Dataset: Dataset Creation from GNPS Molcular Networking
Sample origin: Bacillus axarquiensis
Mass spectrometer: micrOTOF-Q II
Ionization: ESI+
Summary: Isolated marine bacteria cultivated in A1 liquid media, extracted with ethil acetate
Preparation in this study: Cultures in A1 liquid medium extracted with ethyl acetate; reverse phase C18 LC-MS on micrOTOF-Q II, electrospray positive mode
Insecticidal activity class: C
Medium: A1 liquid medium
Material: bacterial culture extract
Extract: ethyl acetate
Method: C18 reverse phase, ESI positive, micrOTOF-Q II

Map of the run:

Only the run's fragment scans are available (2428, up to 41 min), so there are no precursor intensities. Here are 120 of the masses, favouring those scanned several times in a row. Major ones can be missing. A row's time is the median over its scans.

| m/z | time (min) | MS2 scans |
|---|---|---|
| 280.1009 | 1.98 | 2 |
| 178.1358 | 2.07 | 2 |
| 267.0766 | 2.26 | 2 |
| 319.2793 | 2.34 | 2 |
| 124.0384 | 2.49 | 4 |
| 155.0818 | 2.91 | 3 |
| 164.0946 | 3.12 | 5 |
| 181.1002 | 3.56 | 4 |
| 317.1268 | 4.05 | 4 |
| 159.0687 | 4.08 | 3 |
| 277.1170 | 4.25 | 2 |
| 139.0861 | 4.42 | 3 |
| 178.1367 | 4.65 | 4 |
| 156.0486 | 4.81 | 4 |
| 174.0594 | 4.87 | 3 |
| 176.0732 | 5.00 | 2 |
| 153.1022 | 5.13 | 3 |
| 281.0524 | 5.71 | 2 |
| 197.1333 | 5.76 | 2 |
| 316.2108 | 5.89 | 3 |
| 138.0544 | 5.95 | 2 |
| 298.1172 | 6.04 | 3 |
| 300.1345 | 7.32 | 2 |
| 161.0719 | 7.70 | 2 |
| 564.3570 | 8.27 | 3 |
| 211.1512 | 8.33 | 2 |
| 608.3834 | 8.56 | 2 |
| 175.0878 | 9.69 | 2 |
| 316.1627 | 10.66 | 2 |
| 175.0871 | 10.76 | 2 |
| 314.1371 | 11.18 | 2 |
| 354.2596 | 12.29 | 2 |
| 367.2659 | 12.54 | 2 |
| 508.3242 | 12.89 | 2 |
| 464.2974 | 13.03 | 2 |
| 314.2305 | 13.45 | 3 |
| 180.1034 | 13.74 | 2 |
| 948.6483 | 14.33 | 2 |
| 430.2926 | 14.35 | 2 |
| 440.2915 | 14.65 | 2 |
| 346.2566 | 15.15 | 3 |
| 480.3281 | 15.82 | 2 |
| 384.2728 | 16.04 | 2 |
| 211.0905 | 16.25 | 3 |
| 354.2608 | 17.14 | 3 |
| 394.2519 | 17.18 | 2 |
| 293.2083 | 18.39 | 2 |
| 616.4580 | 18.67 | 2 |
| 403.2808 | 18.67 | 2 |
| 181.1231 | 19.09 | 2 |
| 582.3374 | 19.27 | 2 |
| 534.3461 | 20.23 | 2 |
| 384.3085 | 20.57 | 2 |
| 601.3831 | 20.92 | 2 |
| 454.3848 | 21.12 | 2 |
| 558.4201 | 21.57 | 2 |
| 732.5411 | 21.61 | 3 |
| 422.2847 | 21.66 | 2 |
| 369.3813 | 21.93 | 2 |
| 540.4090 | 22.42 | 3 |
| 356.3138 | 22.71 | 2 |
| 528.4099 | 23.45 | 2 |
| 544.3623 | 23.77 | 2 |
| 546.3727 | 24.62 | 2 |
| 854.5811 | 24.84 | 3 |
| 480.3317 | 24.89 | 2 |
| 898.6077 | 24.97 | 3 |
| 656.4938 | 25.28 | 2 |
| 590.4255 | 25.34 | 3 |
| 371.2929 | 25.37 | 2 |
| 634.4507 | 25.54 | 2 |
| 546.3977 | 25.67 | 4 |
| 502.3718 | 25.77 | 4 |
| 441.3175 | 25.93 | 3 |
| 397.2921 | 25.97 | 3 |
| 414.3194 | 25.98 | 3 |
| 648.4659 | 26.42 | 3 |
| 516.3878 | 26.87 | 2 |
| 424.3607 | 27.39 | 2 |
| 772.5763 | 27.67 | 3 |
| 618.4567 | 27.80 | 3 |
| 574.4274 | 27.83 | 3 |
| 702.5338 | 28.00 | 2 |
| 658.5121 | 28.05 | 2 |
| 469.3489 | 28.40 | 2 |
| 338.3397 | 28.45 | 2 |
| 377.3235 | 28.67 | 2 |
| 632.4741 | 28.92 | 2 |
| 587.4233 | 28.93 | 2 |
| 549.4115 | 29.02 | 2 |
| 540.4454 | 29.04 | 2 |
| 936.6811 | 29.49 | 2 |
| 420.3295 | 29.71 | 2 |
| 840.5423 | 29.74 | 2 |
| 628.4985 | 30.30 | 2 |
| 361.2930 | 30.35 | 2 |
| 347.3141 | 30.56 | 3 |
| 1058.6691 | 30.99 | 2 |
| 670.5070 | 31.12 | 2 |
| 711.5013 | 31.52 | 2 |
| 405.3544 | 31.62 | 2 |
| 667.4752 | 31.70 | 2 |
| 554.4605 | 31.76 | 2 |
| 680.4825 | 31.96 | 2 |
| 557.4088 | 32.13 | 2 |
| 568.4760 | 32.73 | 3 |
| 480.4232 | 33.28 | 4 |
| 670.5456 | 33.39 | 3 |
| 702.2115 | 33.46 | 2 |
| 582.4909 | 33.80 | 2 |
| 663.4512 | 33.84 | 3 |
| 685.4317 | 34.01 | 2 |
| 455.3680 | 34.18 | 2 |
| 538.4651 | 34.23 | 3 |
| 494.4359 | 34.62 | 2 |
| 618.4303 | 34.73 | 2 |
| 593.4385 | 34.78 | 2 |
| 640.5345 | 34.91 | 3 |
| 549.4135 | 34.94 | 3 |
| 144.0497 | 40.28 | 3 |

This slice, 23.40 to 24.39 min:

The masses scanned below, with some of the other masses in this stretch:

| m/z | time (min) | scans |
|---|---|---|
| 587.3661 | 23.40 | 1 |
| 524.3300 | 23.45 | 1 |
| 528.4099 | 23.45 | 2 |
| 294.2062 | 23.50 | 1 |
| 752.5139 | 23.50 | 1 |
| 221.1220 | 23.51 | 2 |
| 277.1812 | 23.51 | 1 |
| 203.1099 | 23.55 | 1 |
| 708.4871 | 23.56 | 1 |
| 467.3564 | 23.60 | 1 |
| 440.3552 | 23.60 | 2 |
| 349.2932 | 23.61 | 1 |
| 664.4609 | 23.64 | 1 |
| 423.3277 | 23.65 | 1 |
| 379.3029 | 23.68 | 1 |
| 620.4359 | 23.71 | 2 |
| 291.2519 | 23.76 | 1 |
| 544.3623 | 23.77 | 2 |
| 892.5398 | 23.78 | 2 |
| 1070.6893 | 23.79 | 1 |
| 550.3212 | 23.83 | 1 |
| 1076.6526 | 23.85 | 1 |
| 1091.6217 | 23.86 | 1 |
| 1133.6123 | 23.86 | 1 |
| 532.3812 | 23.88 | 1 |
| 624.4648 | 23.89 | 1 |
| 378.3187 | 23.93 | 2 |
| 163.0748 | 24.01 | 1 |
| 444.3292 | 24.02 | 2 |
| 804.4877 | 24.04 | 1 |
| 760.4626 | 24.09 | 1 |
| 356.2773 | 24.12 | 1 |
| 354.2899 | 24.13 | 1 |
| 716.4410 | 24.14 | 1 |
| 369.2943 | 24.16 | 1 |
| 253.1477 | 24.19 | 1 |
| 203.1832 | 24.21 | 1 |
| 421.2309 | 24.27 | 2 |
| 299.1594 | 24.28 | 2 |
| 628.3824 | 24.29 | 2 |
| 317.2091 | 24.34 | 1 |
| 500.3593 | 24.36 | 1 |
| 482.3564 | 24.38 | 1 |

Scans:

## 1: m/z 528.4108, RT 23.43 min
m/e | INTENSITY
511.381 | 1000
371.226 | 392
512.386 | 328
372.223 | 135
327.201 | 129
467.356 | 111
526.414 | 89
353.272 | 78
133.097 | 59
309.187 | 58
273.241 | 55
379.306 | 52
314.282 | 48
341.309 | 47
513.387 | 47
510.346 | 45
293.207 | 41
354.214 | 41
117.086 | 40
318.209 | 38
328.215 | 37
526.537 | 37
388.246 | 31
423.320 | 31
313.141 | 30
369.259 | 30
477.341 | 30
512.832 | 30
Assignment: Ion C26H58NO9+, likely [M+NH4]+ of C26H54O9; structure open. Likely class: Organooxygen compounds. This scan alone may not settle the call.
Structure candidates for C26H54O9 [M+NH4]+, most likely first:
CCCCCCCCCCOCCOCCOCCOCCOCCOCCOCCOCCO, p=39%
CC(C)CCCCCCCOCCOCCOCCOCCOCCOCCOCCOCCO, p=4%
CCCCCC(CCC)COCCOCCOCCOCCOCCOCCOCCOCCO, p=4%
none of these, p=53%
Fragment ions:
511.381 = C26H55O9+
467.356 = C24H51O8+
372.223 = C15H34NO9+
371.226 = C16H35O9+
327.201 = C14H31O8+
273.241 = C16H33O3+

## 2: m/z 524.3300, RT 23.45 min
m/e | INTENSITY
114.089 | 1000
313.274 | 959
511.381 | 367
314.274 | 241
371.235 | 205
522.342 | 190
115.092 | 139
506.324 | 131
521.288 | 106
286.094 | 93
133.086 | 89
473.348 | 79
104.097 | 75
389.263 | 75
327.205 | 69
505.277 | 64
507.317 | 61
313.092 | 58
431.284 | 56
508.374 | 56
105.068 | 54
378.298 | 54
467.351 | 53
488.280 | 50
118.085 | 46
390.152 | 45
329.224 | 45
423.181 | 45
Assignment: [M+H]+ of C25H50NO8P; probably CCCCCCCCCCCCCCCC(=O)OCC(O)COP(=O)(O)OCCNC(=O)CCC or a near isomer.
Fragment ions:
506.324 = C25H49NO7P+
378.298 = C23H40NO3+
329.224 = C18H34O3P+
313.274 = C19H37O3+
133.086 = C6H13O3+
118.085 = C5H12NO2+
114.089 = C6H12NO+
105.068 = C8H9+

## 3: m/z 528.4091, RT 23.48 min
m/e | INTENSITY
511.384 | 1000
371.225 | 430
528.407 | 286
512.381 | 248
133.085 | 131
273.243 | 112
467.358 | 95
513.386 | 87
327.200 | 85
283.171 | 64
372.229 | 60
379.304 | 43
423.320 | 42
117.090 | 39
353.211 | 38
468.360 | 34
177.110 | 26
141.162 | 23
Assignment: Ion formula C26H58NO9+; adduct and structure open. Likely class: Organooxygen compounds.
Fragment ions:
528.407 = C26H58NO9+ precursor
512.381 = C25H54NO9+
511.384 = C26H55O9+
467.358 = C24H51O8+
379.304 = C20H43O6+
371.225 = C16H35O9+
327.200 = C14H31O8+
273.243 = C16H33O3+
133.085 = C6H13O3+

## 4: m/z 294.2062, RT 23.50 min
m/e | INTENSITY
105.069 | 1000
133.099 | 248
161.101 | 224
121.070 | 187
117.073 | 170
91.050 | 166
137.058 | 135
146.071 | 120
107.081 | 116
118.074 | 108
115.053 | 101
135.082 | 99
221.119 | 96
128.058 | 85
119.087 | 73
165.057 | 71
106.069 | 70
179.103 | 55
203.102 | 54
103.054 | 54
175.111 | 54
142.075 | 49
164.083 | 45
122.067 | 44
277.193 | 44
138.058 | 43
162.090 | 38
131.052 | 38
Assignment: Ion formula C17H28NO3+; adduct and structure open.
Fragment ions:
221.119 = C13H17O3+
175.111 = C12H15O+
137.058 = C8H9O2+
133.099 = C10H13+
119.087 = C9H11+
115.053 = C9H7+
105.069 = C8H9+
103.054 = C8H7+

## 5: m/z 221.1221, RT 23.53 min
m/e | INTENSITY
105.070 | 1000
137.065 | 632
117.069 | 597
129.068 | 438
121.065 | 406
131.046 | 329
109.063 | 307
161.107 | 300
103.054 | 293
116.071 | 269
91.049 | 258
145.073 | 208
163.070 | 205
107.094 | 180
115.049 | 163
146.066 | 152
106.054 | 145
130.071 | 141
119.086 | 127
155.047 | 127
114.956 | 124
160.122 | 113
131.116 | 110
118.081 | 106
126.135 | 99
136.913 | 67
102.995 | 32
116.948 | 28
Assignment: No annotation.

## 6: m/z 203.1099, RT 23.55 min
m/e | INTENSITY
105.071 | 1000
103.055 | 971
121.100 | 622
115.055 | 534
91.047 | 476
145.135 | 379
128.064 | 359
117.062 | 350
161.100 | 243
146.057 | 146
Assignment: Mass differences fit C2H2O to 161.100. Formula candidates: C10H19O2S+, score 0.32.

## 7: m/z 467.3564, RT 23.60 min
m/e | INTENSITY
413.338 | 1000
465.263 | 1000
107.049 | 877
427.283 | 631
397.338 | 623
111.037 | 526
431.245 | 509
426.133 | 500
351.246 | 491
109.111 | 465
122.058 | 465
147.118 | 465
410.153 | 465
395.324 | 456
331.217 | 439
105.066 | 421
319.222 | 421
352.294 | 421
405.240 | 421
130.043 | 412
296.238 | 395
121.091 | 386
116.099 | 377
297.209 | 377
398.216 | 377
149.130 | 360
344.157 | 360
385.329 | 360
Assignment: Tentative composition C24H51O8+. This ion alone may not settle the call. Some main peaks are unassigned, so the spectrum may be mixed.

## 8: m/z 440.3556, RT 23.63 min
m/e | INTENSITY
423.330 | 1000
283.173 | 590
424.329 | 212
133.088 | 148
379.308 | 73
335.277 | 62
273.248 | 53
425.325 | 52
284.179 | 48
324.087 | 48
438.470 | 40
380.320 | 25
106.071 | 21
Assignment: Tentative composition C22H50NO7+. Likely class: Organooxygen compounds.
Fragment ions:
424.329 = C21H46NO7+
423.330 = C22H47O7+
379.308 = C20H43O6+
335.277 = C18H39O5+
283.173 = C12H27O7+

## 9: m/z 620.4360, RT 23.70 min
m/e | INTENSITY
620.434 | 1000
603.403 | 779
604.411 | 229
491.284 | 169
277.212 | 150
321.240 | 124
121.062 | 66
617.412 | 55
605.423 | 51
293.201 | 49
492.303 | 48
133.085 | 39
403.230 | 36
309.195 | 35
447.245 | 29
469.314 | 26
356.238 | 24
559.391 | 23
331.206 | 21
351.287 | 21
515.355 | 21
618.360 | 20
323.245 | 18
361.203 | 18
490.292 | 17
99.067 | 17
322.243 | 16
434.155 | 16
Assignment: Tentatively Igepal CA, CC(C)(C)CC(C)(C)c1ccc(OCCOCCOCCOCCOCCOCCOCCOCCOCCO)cc1 or a related isomer (C32H58O10, [M+NH4]+).
Structure candidates for C32H58O10 [M+NH4]+, most likely first:
Igepal CA, CC(C)(C)CC(C)(C)c1ccc(OCCOCCOCCOCCOCCOCCOCCOCCOCCO)cc1, p=50%
none of these, p=50%
Fragment ions:
620.434 = C32H62NO10+ precursor
603.403 = C32H59O10+
491.284 = C24H43O10+
403.230 = C20H35O8+
321.240 = C20H33O3+
277.212 = C18H29O2+
133.085 = C6H13O3+

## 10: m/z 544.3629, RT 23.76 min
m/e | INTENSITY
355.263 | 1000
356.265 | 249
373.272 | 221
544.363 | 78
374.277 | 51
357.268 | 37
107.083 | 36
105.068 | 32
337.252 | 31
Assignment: Ion C32H50NO6+, likely [M+NH4]+ of C32H46O6; structure open. Likely class: Steroids and steroid derivatives.
Fragment ions:
544.363 = C32H50NO6+ precursor
373.272 = C24H37O3+
355.263 = C24H35O2+

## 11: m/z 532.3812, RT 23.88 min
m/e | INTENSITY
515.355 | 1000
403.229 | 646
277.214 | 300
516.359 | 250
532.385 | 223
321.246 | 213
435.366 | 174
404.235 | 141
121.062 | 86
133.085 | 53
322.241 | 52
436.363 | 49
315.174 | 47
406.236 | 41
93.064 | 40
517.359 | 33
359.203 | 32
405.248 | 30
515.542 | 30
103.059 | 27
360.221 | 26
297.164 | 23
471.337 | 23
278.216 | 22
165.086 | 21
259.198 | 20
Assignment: Ion formula C28H54NO8+; adduct and structure open. Likely class: Benzene and substituted derivatives.
Fragment ions:
532.385 = C28H54NO8+ precursor
515.355 = C28H51O8+
436.363 = C23H50NO6+
435.366 = C24H51O6+
403.229 = C20H35O8+
277.214 = C18H29O2+

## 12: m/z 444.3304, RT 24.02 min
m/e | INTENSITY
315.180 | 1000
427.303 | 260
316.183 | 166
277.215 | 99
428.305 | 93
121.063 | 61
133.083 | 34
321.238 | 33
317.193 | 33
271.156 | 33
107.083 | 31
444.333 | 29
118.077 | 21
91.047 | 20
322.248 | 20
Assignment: Likely CC(C)(C)CC(C)(C)c1ccc(OCCOCCOCCOCCOCCO)cc1 (C24H42O6, [M+NH4]+).
Structure candidates for C24H42O6 [M+NH4]+, most likely first:
CC(C)(C)CC(C)(C)c1ccc(OCCOCCOCCOCCOCCO)cc1, p=73%
none of these, p=27%
Fragment ions:
444.333 = C24H46NO6+ precursor
427.303 = C24H43O6+
315.180 = C16H27O6+
121.063 = C8H9O+

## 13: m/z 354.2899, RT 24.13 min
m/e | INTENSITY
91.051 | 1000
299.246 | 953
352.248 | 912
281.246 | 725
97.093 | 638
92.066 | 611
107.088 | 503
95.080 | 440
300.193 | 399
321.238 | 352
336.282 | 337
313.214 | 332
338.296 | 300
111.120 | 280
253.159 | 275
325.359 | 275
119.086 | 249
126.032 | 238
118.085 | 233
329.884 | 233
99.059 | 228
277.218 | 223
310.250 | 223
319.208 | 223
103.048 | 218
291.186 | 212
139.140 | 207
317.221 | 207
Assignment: Mass differences fit H2O to 336.282. Small ions: 118.085 C5H12NO2+, 103.048 C3H7N2O2+.

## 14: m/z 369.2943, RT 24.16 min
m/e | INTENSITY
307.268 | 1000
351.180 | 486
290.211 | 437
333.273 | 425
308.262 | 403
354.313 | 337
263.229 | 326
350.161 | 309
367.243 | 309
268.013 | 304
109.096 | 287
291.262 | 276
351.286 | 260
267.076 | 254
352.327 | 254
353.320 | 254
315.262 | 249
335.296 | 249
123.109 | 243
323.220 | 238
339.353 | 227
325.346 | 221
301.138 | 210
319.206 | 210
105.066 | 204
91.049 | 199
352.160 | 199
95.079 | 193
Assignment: Mass differences fit H2O to 351.286, 2 H2O to 333.273, 3 H2O to 315.262.

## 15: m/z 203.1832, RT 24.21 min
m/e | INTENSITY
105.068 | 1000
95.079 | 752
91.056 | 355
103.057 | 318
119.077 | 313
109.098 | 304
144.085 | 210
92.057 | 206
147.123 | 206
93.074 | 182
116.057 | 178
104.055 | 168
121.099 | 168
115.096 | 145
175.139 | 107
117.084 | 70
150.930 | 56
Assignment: Small ions: 147.123 C5H15N4O+, 115.096 C4H11N4+.

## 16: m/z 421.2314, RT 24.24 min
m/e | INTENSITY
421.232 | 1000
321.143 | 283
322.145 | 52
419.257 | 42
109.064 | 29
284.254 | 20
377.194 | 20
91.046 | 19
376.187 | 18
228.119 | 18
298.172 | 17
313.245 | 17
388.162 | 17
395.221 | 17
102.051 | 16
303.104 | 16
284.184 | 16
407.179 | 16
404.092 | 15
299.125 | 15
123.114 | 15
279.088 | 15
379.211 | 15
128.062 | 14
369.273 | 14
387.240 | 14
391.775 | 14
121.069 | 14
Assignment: [M+Na]+ of C18H39O7P; probably Tri(butoxyethyl)phosphate, CCCCOCCOP(=O)(OCCOCCCC)OCCOCCCC or a near isomer. This ion alone may not settle the call.
Fragment ions:
421.232 = C18H39NaO7P+ precursor
321.143 = C12H27NaO6P+
299.125 = C11H24O7P+
109.064 = C7H9O+

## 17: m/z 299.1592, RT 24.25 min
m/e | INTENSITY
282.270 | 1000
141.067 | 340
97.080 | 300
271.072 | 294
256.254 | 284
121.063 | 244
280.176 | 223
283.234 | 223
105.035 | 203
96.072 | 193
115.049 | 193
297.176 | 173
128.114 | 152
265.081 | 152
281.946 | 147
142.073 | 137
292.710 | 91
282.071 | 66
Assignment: Tentative composition C12H28O6P+. Possibly formed in the source. Some main peaks are unassigned, so the spectrum may be mixed.

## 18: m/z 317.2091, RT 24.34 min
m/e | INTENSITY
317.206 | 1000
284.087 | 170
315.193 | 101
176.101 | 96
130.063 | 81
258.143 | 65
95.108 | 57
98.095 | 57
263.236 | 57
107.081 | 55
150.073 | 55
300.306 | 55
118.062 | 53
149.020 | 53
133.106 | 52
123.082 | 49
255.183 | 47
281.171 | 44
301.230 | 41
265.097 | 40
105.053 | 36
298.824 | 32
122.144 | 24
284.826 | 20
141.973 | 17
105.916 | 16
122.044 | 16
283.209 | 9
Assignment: Small ions: 105.053 C4H9O3+, 98.095 C6H12N+.

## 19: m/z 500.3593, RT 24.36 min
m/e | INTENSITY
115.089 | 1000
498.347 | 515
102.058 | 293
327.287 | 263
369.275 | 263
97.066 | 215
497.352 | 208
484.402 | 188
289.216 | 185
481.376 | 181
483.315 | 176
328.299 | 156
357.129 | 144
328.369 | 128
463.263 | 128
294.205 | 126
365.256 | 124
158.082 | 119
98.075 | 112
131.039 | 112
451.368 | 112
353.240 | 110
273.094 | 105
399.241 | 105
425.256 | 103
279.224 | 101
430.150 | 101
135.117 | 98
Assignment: Small ions: 135.117 C10H15+.

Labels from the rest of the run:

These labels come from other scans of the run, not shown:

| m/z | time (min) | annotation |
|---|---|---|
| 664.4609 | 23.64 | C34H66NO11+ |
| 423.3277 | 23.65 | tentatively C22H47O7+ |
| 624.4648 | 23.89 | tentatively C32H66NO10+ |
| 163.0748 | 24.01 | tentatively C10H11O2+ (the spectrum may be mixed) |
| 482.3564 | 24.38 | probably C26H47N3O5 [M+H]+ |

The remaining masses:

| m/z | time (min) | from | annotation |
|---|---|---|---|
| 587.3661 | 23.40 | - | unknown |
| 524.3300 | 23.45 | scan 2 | likely CCCCCCCCCCCCCCCC(=O)OCC(O)COP(=O)(O)OCCNC(=O)CCC or an isomer, C25H50NO8P [M+H]+ |
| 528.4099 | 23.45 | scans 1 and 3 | probably C26H54O9 [M+NH4]+ |
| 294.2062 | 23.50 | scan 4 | C17H28NO3+ |
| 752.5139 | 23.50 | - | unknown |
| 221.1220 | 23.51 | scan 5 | unknown |
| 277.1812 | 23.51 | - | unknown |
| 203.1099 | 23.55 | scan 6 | unknown |
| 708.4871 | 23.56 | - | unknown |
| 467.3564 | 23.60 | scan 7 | tentatively C24H51O8+ (the spectrum may be mixed) |
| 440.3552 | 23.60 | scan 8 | tentatively C22H50NO7+ |
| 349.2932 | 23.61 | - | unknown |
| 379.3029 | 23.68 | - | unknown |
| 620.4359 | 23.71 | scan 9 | tentatively Igepal CA or an isomer, C32H58O10 [M+NH4]+, usually a lab contaminant |
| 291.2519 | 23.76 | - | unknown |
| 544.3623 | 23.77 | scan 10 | probably C32H46O6 [M+NH4]+ |
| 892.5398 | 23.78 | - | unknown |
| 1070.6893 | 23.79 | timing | probably [2M+NH4]+ of the molecule that gives 544.3623 (C32H46O6) |
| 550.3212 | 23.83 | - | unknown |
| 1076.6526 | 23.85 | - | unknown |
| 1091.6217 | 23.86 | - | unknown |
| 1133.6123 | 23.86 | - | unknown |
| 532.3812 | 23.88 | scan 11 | C28H54NO8+ |
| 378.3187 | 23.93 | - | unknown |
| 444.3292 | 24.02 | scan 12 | likely CC(C)(C)CC(C)(C)c1ccc(OCCOCCOCCOCCOCCO)cc1, C24H42O6 [M+NH4]+, usually a lab contaminant |
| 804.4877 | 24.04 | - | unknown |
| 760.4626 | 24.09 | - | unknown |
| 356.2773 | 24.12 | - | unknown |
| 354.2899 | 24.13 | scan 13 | unknown |
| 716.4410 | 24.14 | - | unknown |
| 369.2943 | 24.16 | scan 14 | unknown |
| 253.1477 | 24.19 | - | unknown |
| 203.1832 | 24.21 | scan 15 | unknown |
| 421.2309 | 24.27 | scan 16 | likely Tri(butoxyethyl)phosphate or an isomer, C18H39O7P [M+Na]+, usually a lab contaminant |
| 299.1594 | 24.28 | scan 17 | tentatively C12H28O6P+ (the spectrum may be mixed) |
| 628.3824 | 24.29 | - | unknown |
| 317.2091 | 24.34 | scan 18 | unknown |
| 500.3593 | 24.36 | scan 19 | unknown |

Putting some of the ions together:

- At 23.77 min, 2 masses probably come from one molecule, C32H46O6: 544.3623 [M+NH4]+ and 1070.6893 [2M+NH4]+.